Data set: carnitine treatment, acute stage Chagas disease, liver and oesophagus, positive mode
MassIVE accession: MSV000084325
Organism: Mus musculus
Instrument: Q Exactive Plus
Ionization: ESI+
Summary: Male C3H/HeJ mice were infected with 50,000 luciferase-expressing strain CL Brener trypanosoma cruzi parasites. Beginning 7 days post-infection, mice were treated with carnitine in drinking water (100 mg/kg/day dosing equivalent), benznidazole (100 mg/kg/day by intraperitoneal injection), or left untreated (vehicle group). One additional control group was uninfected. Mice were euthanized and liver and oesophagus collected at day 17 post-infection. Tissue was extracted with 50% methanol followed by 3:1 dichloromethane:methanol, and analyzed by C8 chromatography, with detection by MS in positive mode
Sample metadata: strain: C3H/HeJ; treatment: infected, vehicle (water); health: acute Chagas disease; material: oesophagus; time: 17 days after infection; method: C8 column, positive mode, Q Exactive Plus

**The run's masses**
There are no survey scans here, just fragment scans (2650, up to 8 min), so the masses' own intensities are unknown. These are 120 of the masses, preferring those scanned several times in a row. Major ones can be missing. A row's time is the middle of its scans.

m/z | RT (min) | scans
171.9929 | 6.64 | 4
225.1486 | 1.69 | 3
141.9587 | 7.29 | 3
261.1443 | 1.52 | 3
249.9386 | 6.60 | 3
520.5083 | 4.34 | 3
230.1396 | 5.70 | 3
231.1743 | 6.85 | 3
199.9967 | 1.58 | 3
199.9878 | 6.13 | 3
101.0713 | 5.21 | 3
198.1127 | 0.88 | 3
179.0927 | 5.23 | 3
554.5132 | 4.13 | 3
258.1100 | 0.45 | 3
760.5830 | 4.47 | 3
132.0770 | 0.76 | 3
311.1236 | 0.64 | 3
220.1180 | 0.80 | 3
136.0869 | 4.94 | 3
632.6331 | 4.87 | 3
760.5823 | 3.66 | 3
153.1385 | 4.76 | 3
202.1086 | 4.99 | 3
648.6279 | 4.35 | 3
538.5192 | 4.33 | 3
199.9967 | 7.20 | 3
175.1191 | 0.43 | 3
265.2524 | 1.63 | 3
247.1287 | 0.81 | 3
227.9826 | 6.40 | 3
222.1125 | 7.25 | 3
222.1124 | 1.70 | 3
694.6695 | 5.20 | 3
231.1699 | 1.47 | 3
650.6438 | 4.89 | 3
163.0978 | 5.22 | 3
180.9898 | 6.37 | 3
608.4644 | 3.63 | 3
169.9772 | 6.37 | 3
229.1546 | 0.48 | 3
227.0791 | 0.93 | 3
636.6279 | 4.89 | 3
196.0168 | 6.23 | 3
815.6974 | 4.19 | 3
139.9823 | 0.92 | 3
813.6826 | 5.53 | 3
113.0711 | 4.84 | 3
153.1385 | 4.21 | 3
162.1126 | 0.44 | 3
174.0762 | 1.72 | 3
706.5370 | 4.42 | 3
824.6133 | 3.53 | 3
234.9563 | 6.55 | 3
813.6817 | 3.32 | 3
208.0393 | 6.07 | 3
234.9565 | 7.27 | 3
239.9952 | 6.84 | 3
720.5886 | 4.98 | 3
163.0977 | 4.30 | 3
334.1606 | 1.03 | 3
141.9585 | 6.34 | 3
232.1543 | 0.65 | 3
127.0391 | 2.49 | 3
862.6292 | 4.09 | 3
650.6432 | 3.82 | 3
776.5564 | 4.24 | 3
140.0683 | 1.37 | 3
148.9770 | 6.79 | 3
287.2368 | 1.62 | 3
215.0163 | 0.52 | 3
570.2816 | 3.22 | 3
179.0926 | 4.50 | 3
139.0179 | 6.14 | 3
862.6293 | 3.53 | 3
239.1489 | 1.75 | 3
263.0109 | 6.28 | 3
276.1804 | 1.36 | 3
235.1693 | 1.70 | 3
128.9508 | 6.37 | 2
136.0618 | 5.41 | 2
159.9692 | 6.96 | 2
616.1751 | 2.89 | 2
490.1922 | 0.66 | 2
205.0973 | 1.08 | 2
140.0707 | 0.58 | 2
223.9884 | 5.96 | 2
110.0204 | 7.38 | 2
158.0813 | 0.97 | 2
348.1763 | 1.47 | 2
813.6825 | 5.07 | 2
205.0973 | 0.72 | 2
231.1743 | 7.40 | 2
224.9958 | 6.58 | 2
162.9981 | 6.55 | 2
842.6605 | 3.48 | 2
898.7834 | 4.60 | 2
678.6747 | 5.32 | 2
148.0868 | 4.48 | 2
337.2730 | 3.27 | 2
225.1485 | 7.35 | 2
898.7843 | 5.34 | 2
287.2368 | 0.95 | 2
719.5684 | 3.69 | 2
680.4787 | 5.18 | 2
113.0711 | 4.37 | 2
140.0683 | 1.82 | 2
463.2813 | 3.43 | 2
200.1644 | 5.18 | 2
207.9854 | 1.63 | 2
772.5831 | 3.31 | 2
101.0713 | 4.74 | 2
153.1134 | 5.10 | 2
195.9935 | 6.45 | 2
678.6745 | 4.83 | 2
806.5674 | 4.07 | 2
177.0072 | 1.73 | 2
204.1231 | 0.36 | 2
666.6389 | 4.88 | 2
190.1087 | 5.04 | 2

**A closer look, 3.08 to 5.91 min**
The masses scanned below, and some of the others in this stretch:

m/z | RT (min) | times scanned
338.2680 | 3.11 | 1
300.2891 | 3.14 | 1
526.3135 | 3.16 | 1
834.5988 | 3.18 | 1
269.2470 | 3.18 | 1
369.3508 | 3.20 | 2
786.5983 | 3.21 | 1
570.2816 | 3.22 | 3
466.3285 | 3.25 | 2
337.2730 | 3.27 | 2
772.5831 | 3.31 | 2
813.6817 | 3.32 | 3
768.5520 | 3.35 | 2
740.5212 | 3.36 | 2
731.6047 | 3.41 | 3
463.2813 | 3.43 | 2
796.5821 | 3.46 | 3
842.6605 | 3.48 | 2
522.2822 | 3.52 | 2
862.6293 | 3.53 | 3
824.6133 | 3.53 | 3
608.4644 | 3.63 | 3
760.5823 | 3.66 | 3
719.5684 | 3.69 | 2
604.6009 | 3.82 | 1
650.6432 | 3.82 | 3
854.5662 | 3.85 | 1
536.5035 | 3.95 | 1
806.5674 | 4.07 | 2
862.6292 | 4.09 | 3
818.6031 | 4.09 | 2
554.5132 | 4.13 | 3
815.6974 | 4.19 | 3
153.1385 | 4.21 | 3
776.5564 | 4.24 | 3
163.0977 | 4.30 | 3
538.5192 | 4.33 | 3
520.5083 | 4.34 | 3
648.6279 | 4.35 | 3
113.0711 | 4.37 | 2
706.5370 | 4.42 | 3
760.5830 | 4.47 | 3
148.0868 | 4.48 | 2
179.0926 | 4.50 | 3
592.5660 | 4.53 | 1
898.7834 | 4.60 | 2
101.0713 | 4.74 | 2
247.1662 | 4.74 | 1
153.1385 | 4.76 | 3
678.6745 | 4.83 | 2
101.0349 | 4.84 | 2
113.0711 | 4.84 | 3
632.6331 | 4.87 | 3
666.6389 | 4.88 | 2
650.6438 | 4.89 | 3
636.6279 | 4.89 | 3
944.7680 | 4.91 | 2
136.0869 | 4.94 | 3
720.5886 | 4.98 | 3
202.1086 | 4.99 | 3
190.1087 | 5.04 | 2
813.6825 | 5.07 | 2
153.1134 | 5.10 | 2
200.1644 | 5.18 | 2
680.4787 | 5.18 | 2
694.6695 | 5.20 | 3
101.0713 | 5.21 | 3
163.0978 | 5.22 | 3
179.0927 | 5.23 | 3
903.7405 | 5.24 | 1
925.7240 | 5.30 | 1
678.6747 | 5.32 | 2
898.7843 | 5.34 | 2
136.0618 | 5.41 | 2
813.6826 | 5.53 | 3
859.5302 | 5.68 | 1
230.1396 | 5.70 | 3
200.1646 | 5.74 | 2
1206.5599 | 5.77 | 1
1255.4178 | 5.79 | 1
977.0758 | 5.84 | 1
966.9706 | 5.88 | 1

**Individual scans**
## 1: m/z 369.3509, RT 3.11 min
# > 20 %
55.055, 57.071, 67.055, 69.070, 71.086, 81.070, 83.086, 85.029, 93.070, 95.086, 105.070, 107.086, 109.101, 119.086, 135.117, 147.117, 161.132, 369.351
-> Composition C27H45+; not identified further. (p = 1.00). Likely class: Steroids and steroid derivatives.
Assigned peaks: 369.351 precursor; 161.132 C12H17+; 147.117 C11H15+; 135.117 C10H15+; 119.086 C9H11+; 109.101 C8H13+; 107.086 C8H11+; 105.070 C8H9+; 95.086 C7H11+; 93.070 C7H9+; 83.086 C6H11+; 81.070 C6H9+; 71.086 C5H11+; 69.070 C5H9+; 67.055 C5H7+; 57.071 C4H9+; 55.055 C4H7+

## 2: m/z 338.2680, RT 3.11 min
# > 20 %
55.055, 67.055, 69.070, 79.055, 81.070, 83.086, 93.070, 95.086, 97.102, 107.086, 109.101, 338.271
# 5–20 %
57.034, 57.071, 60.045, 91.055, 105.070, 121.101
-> Composition C20H36NO3+; not identified further. A better scan would help confirm this. (p = 0.98).
Assigned peaks: 338.271 precursor; 121.101 C9H13+; 109.101 C8H13+; 107.086 C8H11+; 105.070 C8H9+; 97.102 C7H13+; 95.086 C7H11+; 93.070 C7H9+; 91.055 C7H7+; 83.086 C6H11+; 81.070 C6H9+; 79.055 C6H7+; 69.070 C5H9+; 67.055 C5H7+; 60.045 C2H6NO+; 57.071 C4H9+; 57.034 C3H5O+; 55.055 C4H7+

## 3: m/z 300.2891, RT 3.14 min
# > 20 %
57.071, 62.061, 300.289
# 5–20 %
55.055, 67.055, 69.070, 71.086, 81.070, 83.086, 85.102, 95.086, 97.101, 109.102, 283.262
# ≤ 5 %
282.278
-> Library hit: Palmitoylethanolamide; C18H37NO2; [M+H]+; CCCCCCCCCCCCCCCC(=O)NCCO. The spectrum does not place double bonds or branches. Compound class: Carboximidic acids and derivatives.
Assigned peaks: 300.289 precursor; 109.102 C8H13+; 97.101 C7H13+; 95.086 C7H11+; 85.102 C6H13+; 83.086 C6H11+; 81.070 C6H9+; 71.086 C5H11+; 69.070 C5H9+; 67.055 C5H7+; 62.061 C2H8NO+; 57.071 C4H9+; 55.055 C4H7+

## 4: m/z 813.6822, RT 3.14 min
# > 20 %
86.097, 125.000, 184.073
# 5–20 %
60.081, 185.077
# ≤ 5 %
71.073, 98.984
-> sphingomyelin; SM 42:2;O2; C47H93N2O6P; [M+H]+.
Assigned peaks: 184.073 C5H15NO4P+; 125.000 C2H6O4P+; 86.097 C5H12N+; 60.081 C3H10N+

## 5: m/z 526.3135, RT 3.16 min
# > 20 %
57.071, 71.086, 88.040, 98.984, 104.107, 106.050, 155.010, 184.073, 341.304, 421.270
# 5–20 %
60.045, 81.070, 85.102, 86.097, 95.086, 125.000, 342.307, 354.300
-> [M+H]+ of LPS 18:0, C24H48NO9P. (p = 0.93).
Assigned peaks: 421.270 C21H42O6P+; 354.300 C21H40NO3+; 341.304 C21H41O3+; 184.073 C5H15NO4P+; 155.010 C3H8O5P+; 125.000 C2H6O4P+; 106.050 C3H8NO3+; 104.107 C5H14NO+; 98.984 H4O4P+; 95.086 C7H11+; 88.040 C3H6NO2+; 86.097 C5H12N+; 85.102 C6H13+; 81.070 C6H9+; 71.086 C5H11+; 60.045 C2H6NO+; 57.071 C4H9+

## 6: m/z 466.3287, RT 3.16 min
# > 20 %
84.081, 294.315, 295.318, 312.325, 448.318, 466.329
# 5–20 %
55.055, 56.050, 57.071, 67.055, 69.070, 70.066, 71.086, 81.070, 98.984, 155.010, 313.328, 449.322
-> C23H49NO6P+; most likely C23H48NO6P as [M+H]+. No structure assigned. (p = 0.96). Likely class: Glycerophospholipids.
Assigned peaks: 466.329 precursor; 448.318 C23H47NO5P+ loss of H2O; 312.325 C20H42NO+; 294.315 C20H40N+; 155.010 C3H8O5P+; 98.984 H4O4P+; 84.081 C5H10N+; 81.070 C6H9+; 71.086 C5H11+; 70.066 C4H8N+; 69.070 C5H9+; 67.055 C5H7+; 57.071 C4H9+; 56.050 C3H6N+; 55.055 C4H7+

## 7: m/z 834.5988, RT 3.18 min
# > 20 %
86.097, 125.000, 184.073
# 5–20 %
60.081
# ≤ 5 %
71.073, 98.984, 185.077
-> [M+H]+ of PC 40:6, C48H84NO8P. (p = 0.99).
Assigned peaks: 184.073 C5H15NO4P+; 125.000 C2H6O4P+; 86.097 C5H12N+; 60.081 C3H10N+

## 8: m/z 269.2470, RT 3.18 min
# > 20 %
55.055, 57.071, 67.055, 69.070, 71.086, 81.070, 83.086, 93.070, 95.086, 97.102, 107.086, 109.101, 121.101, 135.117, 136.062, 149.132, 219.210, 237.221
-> Composition C17H33O2+; not identified further. (p = 1.00). Likely class: Fatty Acyls.
Assigned peaks: 237.221 C16H29O+ loss of CH4O; 219.210 C16H27+; 135.117 C10H15+; 121.101 C9H13+; 109.101 C8H13+; 107.086 C8H11+; 97.102 C7H13+; 95.086 C7H11+; 93.070 C7H9+; 83.086 C6H11+; 81.070 C6H9+; 71.086 C5H11+; 69.070 C5H9+; 67.055 C5H7+; 57.071 C4H9+; 55.055 C4H7+
Candidates for C17H34O3 [M+H-H2O]+, with the chance of each: methyl 7-hydroxyhexadecanoate, CCCCCCCCCC(O)CCCCCC(=O)OC 7%; methyl 10-hydroxyhexadecanoate, CCCCCCC(O)CCCCCCCCC(=O)OC 7%; methyl 8-hydroxyhexadecanoate, CCCCCCCCC(O)CCCCCCC(=O)OC 6%; methyl 6-hydroxyhexadecanoate, CCCCCCCCCCC(O)CCCCC(=O)OC 5%; methyl 9-hydroxyhexadecanoate, CCCCCCCC(O)CCCCCCCC(=O)OC 3%; none of these 72%

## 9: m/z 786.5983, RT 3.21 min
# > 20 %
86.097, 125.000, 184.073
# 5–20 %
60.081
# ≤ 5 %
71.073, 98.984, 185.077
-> Fragments are those of a phosphatidylcholine. Mass fits PC 36:2, C44H84NO8P, as [M+H]+.
Assigned peaks: 184.073 C5H15NO4P+; 125.000 C2H6O4P+; 86.097 C5H12N+; 60.081 C3H10N+

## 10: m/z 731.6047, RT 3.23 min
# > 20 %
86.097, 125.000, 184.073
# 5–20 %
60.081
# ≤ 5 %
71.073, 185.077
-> SM 36:1;O2, C41H83N2O6P, [M+H]+; sphingomyelin by its class-specific fragments.
Assigned peaks: 184.073 C5H15NO4P+; 125.000 C2H6O4P+; 86.097 C5H12N+; 60.081 C3H10N+

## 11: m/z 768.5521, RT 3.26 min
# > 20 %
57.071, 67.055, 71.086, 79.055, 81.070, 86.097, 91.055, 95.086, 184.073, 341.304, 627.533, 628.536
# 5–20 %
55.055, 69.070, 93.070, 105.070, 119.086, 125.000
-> Composition C43H79NO8P+; not identified further. (p = 0.99). Likely class: Glycerophospholipids.
Assigned peaks: 627.533 C41H71O4+; 341.304 C21H41O3+; 184.073 C5H15NO4P+; 125.000 C2H6O4P+; 119.086 C9H11+; 105.070 C8H9+; 95.086 C7H11+; 93.070 C7H9+; 91.055 C7H7+; 86.097 C5H12N+; 81.070 C6H9+; 79.055 C6H7+; 71.086 C5H11+; 69.070 C5H9+; 67.055 C5H7+; 57.071 C4H9+; 55.055 C4H7+

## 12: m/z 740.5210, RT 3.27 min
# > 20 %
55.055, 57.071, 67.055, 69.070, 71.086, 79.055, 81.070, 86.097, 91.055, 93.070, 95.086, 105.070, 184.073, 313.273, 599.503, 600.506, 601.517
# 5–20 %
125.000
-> Composition C41H75NO8P+; not identified further. (p = 0.99). Likely class: Glycerophospholipids.
Assigned peaks: 601.517 C39H69O4+; 599.503 C39H67O4+; 313.273 C19H37O3+; 184.073 C5H15NO4P+; 125.000 C2H6O4P+; 105.070 C8H9+; 95.086 C7H11+; 93.070 C7H9+; 91.055 C7H7+; 86.097 C5H12N+; 81.070 C6H9+; 79.055 C6H7+; 71.086 C5H11+; 69.070 C5H9+; 67.055 C5H7+; 57.071 C4H9+; 55.055 C4H7+

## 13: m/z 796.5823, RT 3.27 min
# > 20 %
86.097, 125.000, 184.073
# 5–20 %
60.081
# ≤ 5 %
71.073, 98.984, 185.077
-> Tentative composition C45H83NO8P+.
Assigned peaks: 184.073 C5H15NO4P+; 125.000 C2H6O4P+; 86.097 C5H12N+; 60.081 C3H10N+

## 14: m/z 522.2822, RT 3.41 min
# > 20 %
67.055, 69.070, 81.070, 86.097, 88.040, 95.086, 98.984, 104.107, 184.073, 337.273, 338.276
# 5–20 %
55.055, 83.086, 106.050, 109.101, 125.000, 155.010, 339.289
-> C24H45NO9P+; most likely C24H44NO9P as [M+H]+. No structure assigned. (p = 0.98). Likely class: Glycerophospholipids.
Assigned peaks: 339.289 C21H39O3+; 337.273 C21H37O3+; 184.073 C5H15NO4P+; 155.010 C3H8O5P+; 125.000 C2H6O4P+; 109.101 C8H13+; 106.050 C3H8NO3+; 104.107 C5H14NO+; 98.984 H4O4P+; 95.086 C7H11+; 88.040 C3H6NO2+; 86.097 C5H12N+; 83.086 C6H11+; 81.070 C6H9+; 69.070 C5H9+; 67.055 C5H7+; 55.055 C4H7+

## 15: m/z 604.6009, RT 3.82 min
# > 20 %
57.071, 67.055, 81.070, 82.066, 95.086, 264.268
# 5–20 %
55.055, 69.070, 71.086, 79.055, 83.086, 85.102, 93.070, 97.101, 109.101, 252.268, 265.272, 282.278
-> [M+H-H2O]+ of Cer 18:1;O2/22:0, C40H79NO3 (rule-based lipid annotation).
Assigned peaks: 264.268 C18H34N+; 109.101 C8H13+; 97.101 C7H13+; 95.086 C7H11+; 93.070 C7H9+; 85.102 C6H13+; 83.086 C6H11+; 82.066 C5H8N+; 81.070 C6H9+; 79.055 C6H7+; 71.086 C5H11+; 69.070 C5H9+; 67.055 C5H7+; 57.071 C4H9+; 55.055 C4H7+

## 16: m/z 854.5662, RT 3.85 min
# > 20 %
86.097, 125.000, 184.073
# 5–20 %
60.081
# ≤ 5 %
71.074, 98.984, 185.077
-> Composition C48H82NNaO8P+; not identified further. (p = 0.91). Likely class: Glycerophospholipids. Another ion of the same compound would help confirm this.
Assigned peaks: 86.097 C5H12N+; 60.081 C3H10N+

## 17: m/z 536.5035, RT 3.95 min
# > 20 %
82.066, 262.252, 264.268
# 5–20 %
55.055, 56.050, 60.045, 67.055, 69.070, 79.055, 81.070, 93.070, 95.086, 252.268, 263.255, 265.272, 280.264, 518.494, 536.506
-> Lipid: Cer 34:2;O2 (C34H65NO3, [M+H]+).
Assigned peaks: 536.506 precursor; 518.494 C34H64NO2+ loss of H2O; 280.264 C18H34NO+; 264.268 C18H34N+; 262.252 C18H32N+; 95.086 C7H11+; 93.070 C7H9+; 82.066 C5H8N+; 81.070 C6H9+; 79.055 C6H7+; 69.070 C5H9+; 67.055 C5H7+; 60.045 C2H6NO+; 56.050 C3H6N+; 55.055 C4H7+

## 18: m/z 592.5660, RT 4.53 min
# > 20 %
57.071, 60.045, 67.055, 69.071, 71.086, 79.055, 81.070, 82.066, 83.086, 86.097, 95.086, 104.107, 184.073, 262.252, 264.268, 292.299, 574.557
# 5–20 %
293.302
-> Level 3: Cer 38:2;O2 | C38H73NO3 | [M+H]+.
Assigned peaks: 574.557 C38H72NO2+ loss of H2O; 292.299 C20H38N+; 264.268 C18H34N+; 95.086 C7H11+; 83.086 C6H11+; 82.066 C5H8N+; 81.070 C6H9+; 79.055 C6H7+; 71.086 C5H11+; 69.071 C5H9+; 67.055 C5H7+; 60.045 C2H6NO+; 57.071 C4H9+

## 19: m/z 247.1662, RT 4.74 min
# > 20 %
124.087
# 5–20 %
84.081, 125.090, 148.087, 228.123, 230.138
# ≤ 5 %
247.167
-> Tentative composition C12H19N6+. (p = 0.78).
Assigned peaks: 247.167 precursor; 148.087 C8H10N3+ loss of C4H9N3; 124.087 C6H10N3+; 84.081 C5H10N+

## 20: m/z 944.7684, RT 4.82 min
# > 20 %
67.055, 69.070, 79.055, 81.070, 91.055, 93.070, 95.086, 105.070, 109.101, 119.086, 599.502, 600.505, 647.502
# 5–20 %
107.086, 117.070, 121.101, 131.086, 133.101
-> [M+NH4]+ of TG 58:10, C61H98O6 (rule-based lipid annotation).
Assigned peaks: 647.502 C43H67O4+; 599.502 C39H67O4+; 133.101 C10H13+; 131.086 C10H11+; 121.101 C9H13+; 119.086 C9H11+; 117.070 C9H9+; 109.101 C8H13+; 107.086 C8H11+; 105.070 C8H9+; 95.086 C7H11+; 93.070 C7H9+; 91.055 C7H7+; 81.070 C6H9+; 79.055 C6H7+; 69.070 C5H9+; 67.055 C5H7+

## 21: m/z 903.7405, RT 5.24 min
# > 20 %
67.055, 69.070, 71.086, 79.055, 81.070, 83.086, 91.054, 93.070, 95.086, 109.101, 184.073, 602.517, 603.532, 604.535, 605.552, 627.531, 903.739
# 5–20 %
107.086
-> Small ions: 109.101 C8H13+, 107.086 C8H11+, 95.086 C7H11+, 93.070 C7H9+, 91.054 C7H7+, 83.086 C6H11+, 81.070 C6H9+, 79.055 C6H7+, 71.086 C5H11+, 69.070 C5H9+, 67.055 C5H7+.

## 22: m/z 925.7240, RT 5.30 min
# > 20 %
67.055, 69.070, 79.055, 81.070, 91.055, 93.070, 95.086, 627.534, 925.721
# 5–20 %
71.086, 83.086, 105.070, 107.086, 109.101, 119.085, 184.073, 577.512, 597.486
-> Small ions: 119.085 C9H11+, 109.101 C8H13+, 107.086 C8H11+, 105.070 C8H9+, 95.086 C7H11+, 93.070 C7H9+, 91.055 C7H7+, 83.086 C6H11+, 81.070 C6H9+, 79.055 C6H7+, 71.086 C5H11+, 69.070 C5H9+, 67.055 C5H7+.

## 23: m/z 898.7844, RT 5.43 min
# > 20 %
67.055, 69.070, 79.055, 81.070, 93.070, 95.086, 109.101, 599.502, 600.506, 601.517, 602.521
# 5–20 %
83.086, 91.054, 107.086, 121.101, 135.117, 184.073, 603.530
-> Level 3: TG 54:5 | C57H100O6 | [M+NH4]+.
Assigned peaks: 601.517 C39H69O4+; 599.502 C39H67O4+; 135.117 C10H15+; 121.101 C9H13+; 109.101 C8H13+; 107.086 C8H11+; 95.086 C7H11+; 93.070 C7H9+; 91.054 C7H7+; 83.086 C6H11+; 81.070 C6H9+; 79.055 C6H7+; 69.070 C5H9+; 67.055 C5H7+

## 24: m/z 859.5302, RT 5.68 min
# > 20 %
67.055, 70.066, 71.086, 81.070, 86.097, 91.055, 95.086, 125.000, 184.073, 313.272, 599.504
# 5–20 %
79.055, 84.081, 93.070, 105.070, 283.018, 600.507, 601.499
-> Small ions: 105.070 C8H9+, 95.086 C7H11+, 93.070 C7H9+, 91.055 C7H7+, 86.097 C5H12N+, 84.081 C5H10N+, 81.070 C6H9+, 79.055 C6H7+, 71.086 C5H11+, 70.066 C4H8N+, 67.055 C5H7+.

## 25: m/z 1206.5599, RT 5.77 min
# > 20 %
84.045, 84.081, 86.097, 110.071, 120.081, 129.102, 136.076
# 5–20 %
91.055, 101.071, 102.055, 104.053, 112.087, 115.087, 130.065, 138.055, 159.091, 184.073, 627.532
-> Small ions: 159.091 C10H11N2+, 130.065 C9H8N+, 120.081 C8H10N+, 115.087 C5H11N2O+, 112.087 C5H10N3+, 110.071 C5H8N3+, 102.055 C4H8NO2+, 101.071 C4H9N2O+, 91.055 C7H7+, 86.097 C5H12N+, 84.081 C5H10N+, 84.045 C4H6NO+.

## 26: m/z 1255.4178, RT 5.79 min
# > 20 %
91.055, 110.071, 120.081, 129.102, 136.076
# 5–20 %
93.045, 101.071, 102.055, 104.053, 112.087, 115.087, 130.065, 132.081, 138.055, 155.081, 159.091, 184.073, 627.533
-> Small ions: 159.091 C10H11N2+, 132.081 C9H10N+, 130.065 C9H8N+, 120.081 C8H10N+, 115.087 C5H11N2O+, 110.071 C5H8N3+, 102.055 C4H8NO2+, 101.071 C4H9N2O+, 93.045 C5H5N2+, 91.055 C7H7+.

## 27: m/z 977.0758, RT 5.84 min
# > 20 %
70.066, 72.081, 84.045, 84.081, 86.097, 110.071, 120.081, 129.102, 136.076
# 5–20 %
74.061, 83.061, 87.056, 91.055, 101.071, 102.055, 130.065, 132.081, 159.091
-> Small ions: 159.091 C10H11N2+, 132.081 C9H10N+, 130.065 C9H8N+, 120.081 C8H10N+, 110.071 C5H8N3+, 102.055 C4H8NO2+, 101.071 C4H9N2O+, 91.055 C7H7+, 87.056 C3H7N2O+, 86.097 C5H12N+, 84.081 C5H10N+, 84.045 C4H6NO+, 83.061 C4H7N2+, 74.061 C3H8NO+, 72.081 C4H10N+, 70.066 C4H8N+.

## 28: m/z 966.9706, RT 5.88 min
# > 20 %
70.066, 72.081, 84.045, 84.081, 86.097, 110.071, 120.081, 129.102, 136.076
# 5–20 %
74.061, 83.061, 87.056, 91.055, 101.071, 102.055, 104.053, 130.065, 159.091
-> Small ions: 159.091 C10H11N2+, 130.065 C9H8N+, 120.081 C8H10N+, 110.071 C5H8N3+, 102.055 C4H8NO2+, 101.071 C4H9N2O+, 91.055 C7H7+, 87.056 C3H7N2O+, 86.097 C5H12N+, 84.081 C5H10N+, 84.045 C4H6NO+, 83.061 C4H7N2+, 74.061 C3H8NO+, 72.081 C4H10N+, 70.066 C4H8N+.

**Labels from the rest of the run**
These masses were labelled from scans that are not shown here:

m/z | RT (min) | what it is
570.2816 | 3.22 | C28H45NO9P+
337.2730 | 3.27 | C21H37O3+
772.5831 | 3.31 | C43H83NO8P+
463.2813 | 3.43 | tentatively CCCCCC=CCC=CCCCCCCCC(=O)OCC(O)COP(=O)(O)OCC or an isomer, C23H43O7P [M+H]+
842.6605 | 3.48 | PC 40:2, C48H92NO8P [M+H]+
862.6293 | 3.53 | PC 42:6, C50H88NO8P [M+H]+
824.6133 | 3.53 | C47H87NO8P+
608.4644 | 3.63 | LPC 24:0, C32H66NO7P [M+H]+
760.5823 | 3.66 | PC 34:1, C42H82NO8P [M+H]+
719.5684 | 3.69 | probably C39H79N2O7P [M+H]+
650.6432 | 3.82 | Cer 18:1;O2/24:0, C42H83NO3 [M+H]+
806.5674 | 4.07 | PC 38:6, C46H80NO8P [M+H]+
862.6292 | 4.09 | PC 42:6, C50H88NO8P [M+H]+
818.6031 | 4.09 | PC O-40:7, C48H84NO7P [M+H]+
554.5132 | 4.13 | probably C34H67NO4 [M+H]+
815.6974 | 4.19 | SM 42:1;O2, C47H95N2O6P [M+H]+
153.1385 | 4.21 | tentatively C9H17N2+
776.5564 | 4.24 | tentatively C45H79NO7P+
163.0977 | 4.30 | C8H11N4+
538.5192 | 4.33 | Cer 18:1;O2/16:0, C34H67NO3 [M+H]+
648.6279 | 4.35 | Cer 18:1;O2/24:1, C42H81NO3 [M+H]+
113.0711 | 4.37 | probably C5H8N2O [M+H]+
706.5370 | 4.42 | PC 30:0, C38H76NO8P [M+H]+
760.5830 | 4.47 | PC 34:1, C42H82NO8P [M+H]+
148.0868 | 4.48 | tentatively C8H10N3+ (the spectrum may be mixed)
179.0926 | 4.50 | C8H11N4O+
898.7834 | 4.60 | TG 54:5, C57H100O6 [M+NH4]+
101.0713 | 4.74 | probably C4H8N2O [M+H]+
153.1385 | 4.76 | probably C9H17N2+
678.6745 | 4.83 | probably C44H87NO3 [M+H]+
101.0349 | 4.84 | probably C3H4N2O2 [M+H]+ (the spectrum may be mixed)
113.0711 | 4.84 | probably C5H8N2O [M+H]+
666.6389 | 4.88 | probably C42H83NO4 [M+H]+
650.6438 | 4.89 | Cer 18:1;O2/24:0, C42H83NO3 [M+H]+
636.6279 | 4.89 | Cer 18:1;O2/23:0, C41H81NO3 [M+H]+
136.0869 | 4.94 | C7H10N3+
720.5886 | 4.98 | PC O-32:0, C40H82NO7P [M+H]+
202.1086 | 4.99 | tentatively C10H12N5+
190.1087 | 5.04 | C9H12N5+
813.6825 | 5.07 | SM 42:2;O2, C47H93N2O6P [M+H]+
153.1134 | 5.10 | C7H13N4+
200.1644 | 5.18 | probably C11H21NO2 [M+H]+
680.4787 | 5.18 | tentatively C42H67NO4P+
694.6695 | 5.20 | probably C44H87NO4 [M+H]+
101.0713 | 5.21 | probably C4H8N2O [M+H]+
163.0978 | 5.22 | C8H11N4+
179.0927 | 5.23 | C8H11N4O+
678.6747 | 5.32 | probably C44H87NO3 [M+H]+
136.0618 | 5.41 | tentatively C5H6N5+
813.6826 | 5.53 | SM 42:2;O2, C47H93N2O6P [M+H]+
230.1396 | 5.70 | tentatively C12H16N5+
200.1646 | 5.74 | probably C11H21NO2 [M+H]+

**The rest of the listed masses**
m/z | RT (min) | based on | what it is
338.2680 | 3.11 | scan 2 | probably C20H36NO3+
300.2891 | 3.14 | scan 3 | putatively Palmitoylethanolamide or an isomer, C18H37NO2 [M+H]+
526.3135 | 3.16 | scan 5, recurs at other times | LPS 18:0, C24H48NO9P [M+H]+ (perhaps background, or a peak's tail)
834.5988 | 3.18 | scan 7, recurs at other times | PC 40:6, C48H84NO8P [M+H]+ (perhaps background, or a peak's tail)
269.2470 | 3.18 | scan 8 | C17H33O2+
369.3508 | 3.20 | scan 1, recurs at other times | C27H45+ (perhaps background, or a peak's tail)
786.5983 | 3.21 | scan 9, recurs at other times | PC 36:2, C44H84NO8P [M+H]+ (perhaps background, or a peak's tail)
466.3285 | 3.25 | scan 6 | probably C23H48NO6P [M+H]+
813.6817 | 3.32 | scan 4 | SM 42:2;O2, C47H93N2O6P [M+H]+
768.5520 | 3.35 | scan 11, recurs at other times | C43H79NO8P+ (perhaps background, or a peak's tail)
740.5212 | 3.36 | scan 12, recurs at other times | C41H75NO8P+ (perhaps background, or a peak's tail)
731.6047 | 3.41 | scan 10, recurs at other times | SM 36:1;O2, C41H83N2O6P [M+H]+ (perhaps background, or a peak's tail)
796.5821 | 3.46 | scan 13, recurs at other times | tentatively C45H83NO8P+ (perhaps background, or a peak's tail)
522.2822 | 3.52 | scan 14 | probably C24H44NO9P [M+H]+
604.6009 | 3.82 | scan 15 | Cer 18:1;O2/22:0, C40H79NO3 [M+H-H2O]+
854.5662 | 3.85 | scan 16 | probably C48H82NNaO8P+
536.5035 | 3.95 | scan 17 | Cer 34:2;O2, C34H65NO3 [M+H]+
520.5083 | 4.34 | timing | probably [M+H-H2O]+ of the molecule that gives 538.5192 (Cer 18:1;O2/16:0)
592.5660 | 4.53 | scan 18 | Cer 38:2;O2, C38H73NO3 [M+H]+
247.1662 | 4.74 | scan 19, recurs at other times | tentatively C12H19N6+ (perhaps background, or a peak's tail)
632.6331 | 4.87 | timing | probably [M+H-H2O]+ of the molecule that gives 650.6438 (Cer 18:1;O2/24:0)
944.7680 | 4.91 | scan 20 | TG 58:10, C61H98O6 [M+NH4]+
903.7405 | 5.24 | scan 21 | not assigned
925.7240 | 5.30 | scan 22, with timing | probably [M+2Na-H]+ of the molecule that gives 898.7843 (TG 54:5)
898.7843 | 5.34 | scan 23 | TG 54:5, C57H100O6 [M+NH4]+
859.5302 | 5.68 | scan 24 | not assigned
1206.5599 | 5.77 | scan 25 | not assigned
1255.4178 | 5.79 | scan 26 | not assigned
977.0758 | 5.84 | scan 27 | not assigned
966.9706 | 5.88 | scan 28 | not assigned

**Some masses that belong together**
- At 4.33 min, 2 masses probably come from one molecule, Cer 18:1;O2/16:0 (C34H67NO3): 538.5192 [M+H]+ and 520.5083 [M+H-H2O]+.
- At 4.89 min, 2 masses probably come from one molecule, Cer 18:1;O2/24:0 (C42H83NO3): 650.6438 [M+H]+ and 632.6331 [M+H-H2O]+.
- At 5.34 min, 2 masses probably come from one molecule, TG 54:5 (C57H100O6): 898.7843 [M+NH4]+ and 925.7240 [M+2Na-H]+.